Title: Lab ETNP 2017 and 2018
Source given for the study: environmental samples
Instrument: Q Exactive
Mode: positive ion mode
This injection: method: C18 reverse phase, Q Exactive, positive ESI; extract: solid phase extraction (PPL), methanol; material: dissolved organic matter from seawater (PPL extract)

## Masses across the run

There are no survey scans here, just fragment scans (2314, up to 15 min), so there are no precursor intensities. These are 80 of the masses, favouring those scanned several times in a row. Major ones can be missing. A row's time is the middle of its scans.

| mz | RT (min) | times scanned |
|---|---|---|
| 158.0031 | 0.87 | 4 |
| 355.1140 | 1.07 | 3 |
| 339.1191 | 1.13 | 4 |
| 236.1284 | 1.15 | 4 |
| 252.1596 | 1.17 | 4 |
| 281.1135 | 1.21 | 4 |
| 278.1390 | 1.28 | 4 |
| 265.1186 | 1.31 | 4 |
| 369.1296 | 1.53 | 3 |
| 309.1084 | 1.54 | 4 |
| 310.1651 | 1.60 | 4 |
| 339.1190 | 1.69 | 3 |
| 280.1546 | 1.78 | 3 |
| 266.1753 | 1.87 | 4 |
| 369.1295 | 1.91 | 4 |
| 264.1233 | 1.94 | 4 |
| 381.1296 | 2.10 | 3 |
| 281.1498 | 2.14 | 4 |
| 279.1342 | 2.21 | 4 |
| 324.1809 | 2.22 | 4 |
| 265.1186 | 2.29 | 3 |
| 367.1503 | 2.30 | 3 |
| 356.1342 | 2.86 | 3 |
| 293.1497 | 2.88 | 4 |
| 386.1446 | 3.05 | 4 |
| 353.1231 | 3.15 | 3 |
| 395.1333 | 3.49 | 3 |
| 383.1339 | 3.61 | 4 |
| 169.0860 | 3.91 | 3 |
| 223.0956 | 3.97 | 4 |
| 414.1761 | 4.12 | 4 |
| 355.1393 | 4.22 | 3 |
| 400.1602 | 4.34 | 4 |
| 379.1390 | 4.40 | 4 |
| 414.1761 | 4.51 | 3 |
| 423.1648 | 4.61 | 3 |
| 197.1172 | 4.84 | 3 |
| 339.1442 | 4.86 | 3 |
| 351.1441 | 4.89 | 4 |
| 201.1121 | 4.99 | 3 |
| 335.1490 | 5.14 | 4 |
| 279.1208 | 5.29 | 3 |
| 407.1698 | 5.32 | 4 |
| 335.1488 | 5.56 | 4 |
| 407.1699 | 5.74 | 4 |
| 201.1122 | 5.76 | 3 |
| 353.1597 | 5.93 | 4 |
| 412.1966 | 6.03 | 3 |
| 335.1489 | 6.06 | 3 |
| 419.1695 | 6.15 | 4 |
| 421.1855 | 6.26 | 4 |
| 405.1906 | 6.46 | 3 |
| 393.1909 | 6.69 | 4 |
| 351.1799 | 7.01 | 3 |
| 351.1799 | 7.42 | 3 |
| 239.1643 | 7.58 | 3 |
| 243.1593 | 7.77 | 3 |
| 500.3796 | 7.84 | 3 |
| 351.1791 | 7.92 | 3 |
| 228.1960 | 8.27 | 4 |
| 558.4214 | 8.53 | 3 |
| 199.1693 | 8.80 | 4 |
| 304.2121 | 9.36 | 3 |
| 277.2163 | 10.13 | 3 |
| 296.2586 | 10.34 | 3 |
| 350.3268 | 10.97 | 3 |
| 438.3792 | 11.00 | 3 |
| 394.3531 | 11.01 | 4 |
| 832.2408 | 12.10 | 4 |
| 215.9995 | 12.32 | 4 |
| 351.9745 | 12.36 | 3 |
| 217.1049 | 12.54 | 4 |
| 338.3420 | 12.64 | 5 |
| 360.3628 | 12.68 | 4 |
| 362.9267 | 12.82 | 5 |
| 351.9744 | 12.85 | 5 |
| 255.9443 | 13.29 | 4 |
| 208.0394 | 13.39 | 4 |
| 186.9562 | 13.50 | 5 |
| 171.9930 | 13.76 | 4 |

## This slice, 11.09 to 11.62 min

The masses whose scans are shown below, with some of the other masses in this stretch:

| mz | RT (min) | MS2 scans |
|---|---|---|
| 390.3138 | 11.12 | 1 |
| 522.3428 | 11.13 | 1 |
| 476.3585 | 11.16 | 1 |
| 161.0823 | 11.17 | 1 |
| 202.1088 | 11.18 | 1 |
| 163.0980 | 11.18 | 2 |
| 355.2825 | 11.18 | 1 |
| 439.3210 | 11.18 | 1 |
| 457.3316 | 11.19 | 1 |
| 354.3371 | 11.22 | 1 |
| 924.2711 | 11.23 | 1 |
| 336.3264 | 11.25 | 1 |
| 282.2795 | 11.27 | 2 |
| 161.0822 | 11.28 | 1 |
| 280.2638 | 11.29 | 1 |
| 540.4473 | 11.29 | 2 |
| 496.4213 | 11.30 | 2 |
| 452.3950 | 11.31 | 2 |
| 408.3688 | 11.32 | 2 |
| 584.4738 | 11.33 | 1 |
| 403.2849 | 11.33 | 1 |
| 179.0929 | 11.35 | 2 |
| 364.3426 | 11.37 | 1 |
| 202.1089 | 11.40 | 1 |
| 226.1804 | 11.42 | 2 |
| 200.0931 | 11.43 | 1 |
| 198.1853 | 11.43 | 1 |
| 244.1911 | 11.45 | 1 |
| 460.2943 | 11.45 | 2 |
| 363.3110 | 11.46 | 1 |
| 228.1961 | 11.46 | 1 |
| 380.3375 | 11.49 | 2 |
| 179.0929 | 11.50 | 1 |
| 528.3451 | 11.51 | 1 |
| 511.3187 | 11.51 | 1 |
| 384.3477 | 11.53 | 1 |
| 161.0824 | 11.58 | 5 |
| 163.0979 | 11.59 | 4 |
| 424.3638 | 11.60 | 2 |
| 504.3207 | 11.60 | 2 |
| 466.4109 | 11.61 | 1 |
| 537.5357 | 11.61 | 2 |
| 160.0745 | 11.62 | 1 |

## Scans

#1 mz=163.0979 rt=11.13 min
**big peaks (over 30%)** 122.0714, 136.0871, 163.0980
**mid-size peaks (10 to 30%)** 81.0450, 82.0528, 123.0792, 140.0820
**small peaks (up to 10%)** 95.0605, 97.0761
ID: Composition C8H11N4+; not identified further.
Fragment ions:
- 81.0450 = C4H5N2+ loss of C4H6N2
- 95.0605 = C5H7N2+ loss of C3H4N2
- 97.0761 = C5H9N2+ loss of C3H2N2
- 122.0714 = C6H8N3+ loss of C2H3N
- 123.0792 = C6H9N3+•
- 136.0871 = C7H10N3+ loss of HCN
- 163.0980 = C8H11N4+ (precursor)

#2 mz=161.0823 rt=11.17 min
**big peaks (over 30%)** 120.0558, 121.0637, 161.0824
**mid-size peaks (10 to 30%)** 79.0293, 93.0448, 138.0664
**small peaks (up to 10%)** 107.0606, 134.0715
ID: Composition C8H9N4+; not identified further.
Fragment ions:
- 79.0293 = C4H3N2+ loss of C4H6N2
- 93.0448 = C5H5N2+ loss of C3H4N2
- 120.0558 = C6H6N3+ loss of C2H3N
- 121.0637 = C6H7N3+•
- 134.0715 = C7H8N3+ loss of HCN
- 161.0824 = C8H9N4+ (precursor)

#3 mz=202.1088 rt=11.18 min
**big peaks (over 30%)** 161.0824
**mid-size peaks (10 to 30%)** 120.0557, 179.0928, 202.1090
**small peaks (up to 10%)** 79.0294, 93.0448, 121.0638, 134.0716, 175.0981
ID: Composition C10H12N5+; not identified further.
Fragment ions:
- 79.0294 = C4H3N2+
- 93.0448 = C5H5N2+
- 120.0557 = C6H6N3+ loss of C4H6N2
- 134.0716 = C7H8N3+ loss of C3H4N2
- 161.0824 = C8H9N4+ loss of C2H3N
- 202.1090 = C10H12N5+ (precursor)

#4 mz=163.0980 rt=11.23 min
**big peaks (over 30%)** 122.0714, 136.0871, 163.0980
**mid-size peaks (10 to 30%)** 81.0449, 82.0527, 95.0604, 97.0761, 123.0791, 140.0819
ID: Composition C8H11N4+; not identified further.
Fragment ions:
- 81.0449 = C4H5N2+ loss of C4H6N2
- 95.0604 = C5H7N2+ loss of C3H4N2
- 97.0761 = C5H9N2+ loss of C3H2N2
- 122.0714 = C6H8N3+ loss of C2H3N
- 123.0791 = C6H9N3+•
- 136.0871 = C7H10N3+ loss of HCN
- 163.0980 = C8H11N4+ (precursor)

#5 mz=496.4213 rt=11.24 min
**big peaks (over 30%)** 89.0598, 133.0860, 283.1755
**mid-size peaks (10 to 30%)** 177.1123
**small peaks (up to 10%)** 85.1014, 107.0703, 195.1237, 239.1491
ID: C26H58NO7+; most likely C26H54O7 as [M+NH4]+. No structure assigned. Likely class: Organooxygen compounds.
Fragment ions:
- 85.1014 = C6H13+
- 195.1237 = C8H19O5+
- 239.1491 = C10H23O6+
- 283.1755 = C12H27O7+

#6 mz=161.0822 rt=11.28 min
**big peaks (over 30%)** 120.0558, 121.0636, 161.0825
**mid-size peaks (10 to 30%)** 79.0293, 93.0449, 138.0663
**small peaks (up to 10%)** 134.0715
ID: Composition C8H9N4+; not identified further.
Fragment ions:
- 79.0293 = C4H3N2+ loss of C4H6N2
- 93.0449 = C5H5N2+ loss of C3H4N2
- 120.0558 = C6H6N3+ loss of C2H3N
- 121.0636 = C6H7N3+•
- 134.0715 = C7H8N3+ loss of HCN
- 161.0825 = C8H9N4+ (precursor)

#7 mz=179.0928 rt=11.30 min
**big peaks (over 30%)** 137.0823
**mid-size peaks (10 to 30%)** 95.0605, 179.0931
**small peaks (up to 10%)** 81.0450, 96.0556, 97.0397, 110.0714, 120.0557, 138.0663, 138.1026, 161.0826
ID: Composition C8H11N4O+; not identified further.
Fragment ions:
- 95.0605 = C5H7N2+ loss of C3H4N2O
- 96.0556 = C4H6N3+ loss of C4H5NO
- 97.0397 = C4H5N2O+ loss of C4H6N2
- 110.0714 = C5H8N3+ loss of C3H3NO
- 120.0557 = C6H6N3+ loss of C2H5NO
- 137.0823 = C6H9N4+ loss of C2H2O
- 138.0663 = C6H8N3O+ loss of C2H3N
- 161.0826 = C8H9N4+ loss of H2O
- 179.0931 = C8H11N4O+ (precursor)

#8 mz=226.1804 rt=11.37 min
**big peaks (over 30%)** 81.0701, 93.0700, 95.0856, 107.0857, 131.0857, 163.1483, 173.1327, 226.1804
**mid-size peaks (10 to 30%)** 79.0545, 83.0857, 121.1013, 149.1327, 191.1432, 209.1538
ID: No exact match. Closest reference: Brassylic acid, O=C(O)CCCCCCCCCCCC(=O)O ([M+H-H2O]+ 227.1642), shifted by -0.9840 (+HN -O). That gives C13H24NO2+. Suggests O replaced by NH (such as acid to amide). The link is tentative.
Fragment ions:
- 79.0545 = C6H7+
- 81.0701 = C6H9+
- 83.0857 = C6H11+
- 93.0700 = C7H9+
- 95.0856 = C7H11+
- 107.0857 = C8H11+
- 121.1013 = C9H13+
- 131.0857 = C10H11+
- 149.1327 = C11H17+ loss of C2H7NO2
- 163.1483 = C12H19+ loss of CH5NO2
- 173.1327 = C13H17+ loss of 2 H2O + NH3
- 191.1432 = C13H19O+ loss of H2O + NH3
- 209.1538 = C13H21O2+ loss of NH3
- 226.1804 = C13H24NO2+ (precursor)

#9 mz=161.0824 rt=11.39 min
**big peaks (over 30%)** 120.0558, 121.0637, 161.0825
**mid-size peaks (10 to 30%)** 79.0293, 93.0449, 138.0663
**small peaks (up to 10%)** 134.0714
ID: Composition C8H9N4+; not identified further.
Fragment ions:
- 79.0293 = C4H3N2+ loss of C4H6N2
- 93.0449 = C5H5N2+ loss of C3H4N2
- 120.0558 = C6H6N3+ loss of C2H3N
- 121.0637 = C6H7N3+•
- 134.0714 = C7H8N3+ loss of HCN
- 161.0825 = C8H9N4+ (precursor)

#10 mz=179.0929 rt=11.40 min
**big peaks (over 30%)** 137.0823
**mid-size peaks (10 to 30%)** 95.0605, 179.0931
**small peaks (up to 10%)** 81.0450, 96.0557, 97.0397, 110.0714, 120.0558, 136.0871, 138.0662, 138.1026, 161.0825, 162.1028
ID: Composition C8H11N4O+; not identified further.
Fragment ions:
- 81.0450 = C4H5N2+ loss of C4H6N2O
- 95.0605 = C5H7N2+ loss of C3H4N2O
- 96.0557 = C4H6N3+ loss of C4H5NO
- 97.0397 = C4H5N2O+ loss of C4H6N2
- 110.0714 = C5H8N3+ loss of C3H3NO
- 120.0558 = C6H6N3+ loss of C2H5NO
- 137.0823 = C6H9N4+ loss of C2H2O
- 138.0662 = C6H8N3O+ loss of C2H3N
- 161.0825 = C8H9N4+ loss of H2O
- 179.0931 = C8H11N4O+ (precursor)

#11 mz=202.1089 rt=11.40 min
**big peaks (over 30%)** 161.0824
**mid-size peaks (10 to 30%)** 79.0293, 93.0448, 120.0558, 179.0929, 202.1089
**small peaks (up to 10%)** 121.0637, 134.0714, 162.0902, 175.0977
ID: Composition C10H12N5+; not identified further.
Fragment ions:
- 79.0293 = C4H3N2+
- 93.0448 = C5H5N2+
- 120.0558 = C6H6N3+ loss of C4H6N2
- 134.0714 = C7H8N3+ loss of C3H4N2
- 161.0824 = C8H9N4+ loss of C2H3N
- 175.0977 = C9H11N4+ loss of HCN
- 202.1089 = C10H12N5+ (precursor)

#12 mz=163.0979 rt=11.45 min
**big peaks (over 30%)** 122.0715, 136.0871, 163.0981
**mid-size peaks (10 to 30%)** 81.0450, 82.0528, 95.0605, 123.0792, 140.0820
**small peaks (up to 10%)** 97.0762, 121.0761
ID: Composition C8H11N4+; not identified further.
Fragment ions:
- 81.0450 = C4H5N2+ loss of C4H6N2
- 95.0605 = C5H7N2+ loss of C3H4N2
- 97.0762 = C5H9N2+ loss of C3H2N2
- 122.0715 = C6H8N3+ loss of C2H3N
- 123.0792 = C6H9N3+•
- 136.0871 = C7H10N3+ loss of HCN
- 163.0981 = C8H11N4+ (precursor)

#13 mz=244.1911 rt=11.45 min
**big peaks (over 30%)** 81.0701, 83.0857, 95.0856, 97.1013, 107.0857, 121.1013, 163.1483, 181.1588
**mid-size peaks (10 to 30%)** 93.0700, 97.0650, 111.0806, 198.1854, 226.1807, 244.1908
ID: Composition C13H26NO3+; not identified further.
Fragment ions:
- 81.0701 = C6H9+
- 83.0857 = C6H11+
- 93.0700 = C7H9+
- 95.0856 = C7H11+
- 97.0650 = C6H9O+
- 97.1013 = C7H13+
- 107.0857 = C8H11+
- 111.0806 = C7H11O+
- 121.1013 = C9H13+
- 163.1483 = C12H19+
- 181.1588 = C12H21O+ loss of CH5NO2
- 198.1854 = C12H24NO+ loss of CH2O2
- 226.1807 = C13H24NO2+ loss of H2O
- 244.1908 = C13H26NO3+ (precursor)

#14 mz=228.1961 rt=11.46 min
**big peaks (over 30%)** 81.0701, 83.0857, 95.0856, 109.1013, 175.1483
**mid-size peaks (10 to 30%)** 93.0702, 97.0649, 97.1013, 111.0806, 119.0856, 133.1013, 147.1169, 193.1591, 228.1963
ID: Composition C13H26NO2+; not identified further. Likely class: Fatty Acyls.
Fragment ions:
- 81.0701 = C6H9+
- 83.0857 = C6H11+
- 93.0702 = C7H9+
- 95.0856 = C7H11+
- 97.0649 = C6H9O+
- 97.1013 = C7H13+
- 109.1013 = C8H13+
- 111.0806 = C7H11O+
- 119.0856 = C9H11+
- 133.1013 = C10H13+
- 147.1169 = C11H15+
- 175.1483 = C13H19+ loss of 2 H2O + NH3
- 193.1591 = C13H21O+ loss of H2O + NH3
- 228.1963 = C13H26NO2+ (precursor)

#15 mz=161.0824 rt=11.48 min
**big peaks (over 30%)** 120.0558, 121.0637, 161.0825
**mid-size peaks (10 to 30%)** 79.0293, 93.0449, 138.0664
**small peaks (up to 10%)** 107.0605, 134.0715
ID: Composition C8H9N4+; not identified further.
Fragment ions:
- 79.0293 = C4H3N2+ loss of C4H6N2
- 93.0449 = C5H5N2+ loss of C3H4N2
- 120.0558 = C6H6N3+ loss of C2H3N
- 121.0637 = C6H7N3+•
- 134.0715 = C7H8N3+ loss of HCN
- 161.0825 = C8H9N4+ (precursor)

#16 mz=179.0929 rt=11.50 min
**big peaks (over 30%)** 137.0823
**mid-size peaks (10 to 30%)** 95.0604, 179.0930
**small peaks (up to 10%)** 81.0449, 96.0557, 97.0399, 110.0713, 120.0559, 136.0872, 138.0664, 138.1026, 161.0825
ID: Composition C8H11N4O+; not identified further.
Fragment ions:
- 81.0449 = C4H5N2+ loss of C4H6N2O
- 95.0604 = C5H7N2+ loss of C3H4N2O
- 96.0557 = C4H6N3+ loss of C4H5NO
- 97.0399 = C4H5N2O+ loss of C4H6N2
- 110.0713 = C5H8N3+ loss of C3H3NO
- 120.0559 = C6H6N3+ loss of C2H5NO
- 137.0823 = C6H9N4+ loss of C2H2O
- 138.0664 = C6H8N3O+ loss of C2H3N
- 161.0825 = C8H9N4+ loss of H2O
- 179.0930 = C8H11N4O+ (precursor)

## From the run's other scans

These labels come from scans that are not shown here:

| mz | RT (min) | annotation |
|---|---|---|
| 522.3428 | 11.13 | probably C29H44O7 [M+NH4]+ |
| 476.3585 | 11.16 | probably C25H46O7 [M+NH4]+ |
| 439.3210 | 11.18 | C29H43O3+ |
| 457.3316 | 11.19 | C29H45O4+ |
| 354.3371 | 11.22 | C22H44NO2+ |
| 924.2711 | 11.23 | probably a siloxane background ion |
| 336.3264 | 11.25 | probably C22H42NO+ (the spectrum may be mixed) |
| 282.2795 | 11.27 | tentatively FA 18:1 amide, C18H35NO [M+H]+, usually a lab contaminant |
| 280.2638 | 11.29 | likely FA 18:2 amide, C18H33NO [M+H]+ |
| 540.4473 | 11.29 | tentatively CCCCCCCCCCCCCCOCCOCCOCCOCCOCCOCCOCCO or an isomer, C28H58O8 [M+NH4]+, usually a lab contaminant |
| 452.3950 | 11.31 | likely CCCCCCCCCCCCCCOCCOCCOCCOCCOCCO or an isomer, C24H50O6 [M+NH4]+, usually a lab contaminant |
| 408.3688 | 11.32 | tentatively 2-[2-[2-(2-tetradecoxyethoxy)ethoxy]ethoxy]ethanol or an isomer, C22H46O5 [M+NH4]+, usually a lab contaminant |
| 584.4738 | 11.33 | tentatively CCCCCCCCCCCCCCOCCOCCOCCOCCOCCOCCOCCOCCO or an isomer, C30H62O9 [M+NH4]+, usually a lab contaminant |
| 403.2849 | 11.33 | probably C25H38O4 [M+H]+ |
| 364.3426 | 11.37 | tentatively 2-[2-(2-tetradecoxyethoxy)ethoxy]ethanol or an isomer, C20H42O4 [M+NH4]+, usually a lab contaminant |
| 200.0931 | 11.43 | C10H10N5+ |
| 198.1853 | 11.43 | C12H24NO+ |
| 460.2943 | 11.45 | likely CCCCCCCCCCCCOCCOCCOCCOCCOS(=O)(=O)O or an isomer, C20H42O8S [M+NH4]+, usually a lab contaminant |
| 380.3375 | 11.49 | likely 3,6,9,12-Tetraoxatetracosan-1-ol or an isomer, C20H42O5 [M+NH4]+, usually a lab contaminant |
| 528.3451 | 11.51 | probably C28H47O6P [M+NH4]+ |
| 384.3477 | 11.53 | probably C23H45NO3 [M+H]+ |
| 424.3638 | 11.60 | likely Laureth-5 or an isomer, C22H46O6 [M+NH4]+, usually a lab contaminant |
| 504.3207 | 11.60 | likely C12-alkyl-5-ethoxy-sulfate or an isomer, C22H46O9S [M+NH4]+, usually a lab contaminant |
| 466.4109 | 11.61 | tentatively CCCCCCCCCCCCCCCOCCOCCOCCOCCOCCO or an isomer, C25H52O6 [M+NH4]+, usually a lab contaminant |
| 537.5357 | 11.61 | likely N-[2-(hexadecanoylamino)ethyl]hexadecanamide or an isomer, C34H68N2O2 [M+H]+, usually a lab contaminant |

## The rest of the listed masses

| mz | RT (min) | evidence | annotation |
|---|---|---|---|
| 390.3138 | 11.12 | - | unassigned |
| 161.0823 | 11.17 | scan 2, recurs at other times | C8H9N4+ (perhaps background, or a peak's tail) |
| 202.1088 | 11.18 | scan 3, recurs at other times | C10H12N5+ (perhaps background, or a peak's tail) |
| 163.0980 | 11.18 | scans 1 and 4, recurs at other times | C8H11N4+ (perhaps background, or a peak's tail) |
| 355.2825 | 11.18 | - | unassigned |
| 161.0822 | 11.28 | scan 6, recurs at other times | C8H9N4+ (perhaps background, or a peak's tail) |
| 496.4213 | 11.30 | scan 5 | probably C26H54O7 [M+NH4]+, in a PEG-type series, so probably a contaminant |
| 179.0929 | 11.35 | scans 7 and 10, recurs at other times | C8H11N4O+ (perhaps background, or a peak's tail) |
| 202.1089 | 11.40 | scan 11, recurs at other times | C10H12N5+ (perhaps background, or a peak's tail) |
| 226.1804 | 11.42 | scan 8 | C13H24NO2+ |
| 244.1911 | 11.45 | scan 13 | C13H26NO3+ |
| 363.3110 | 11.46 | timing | probably [M+H]+ of the molecule that gives 380.3375 (likely 3,6,9,12-Tetraoxatetracosan-1-ol or an isomer), usually a lab contaminant |
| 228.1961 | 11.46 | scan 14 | C13H26NO2+ |
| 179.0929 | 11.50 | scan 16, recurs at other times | C8H11N4O+ (perhaps background, or a peak's tail) |
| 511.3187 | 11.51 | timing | probably [M+H]+ of the molecule that gives 528.3451 (C28H47O6P) |
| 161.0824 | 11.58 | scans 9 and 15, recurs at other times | C8H9N4+ (perhaps background, or a peak's tail) |
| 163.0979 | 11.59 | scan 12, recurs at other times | C8H11N4+ (perhaps background, or a peak's tail) |
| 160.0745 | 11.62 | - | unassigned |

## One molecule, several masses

- At 11.49 min, 2 masses probably come from one molecule, likely 3,6,9,12-Tetraoxatetracosan-1-ol or an isomer (C20H42O5), usually a lab contaminant: 380.3375 [M+NH4]+ and 363.3110 [M+H]+.
- At 11.51 min, 2 masses probably come from one molecule, C28H47O6P: 528.3451 [M+NH4]+ and 511.3187 [M+H]+.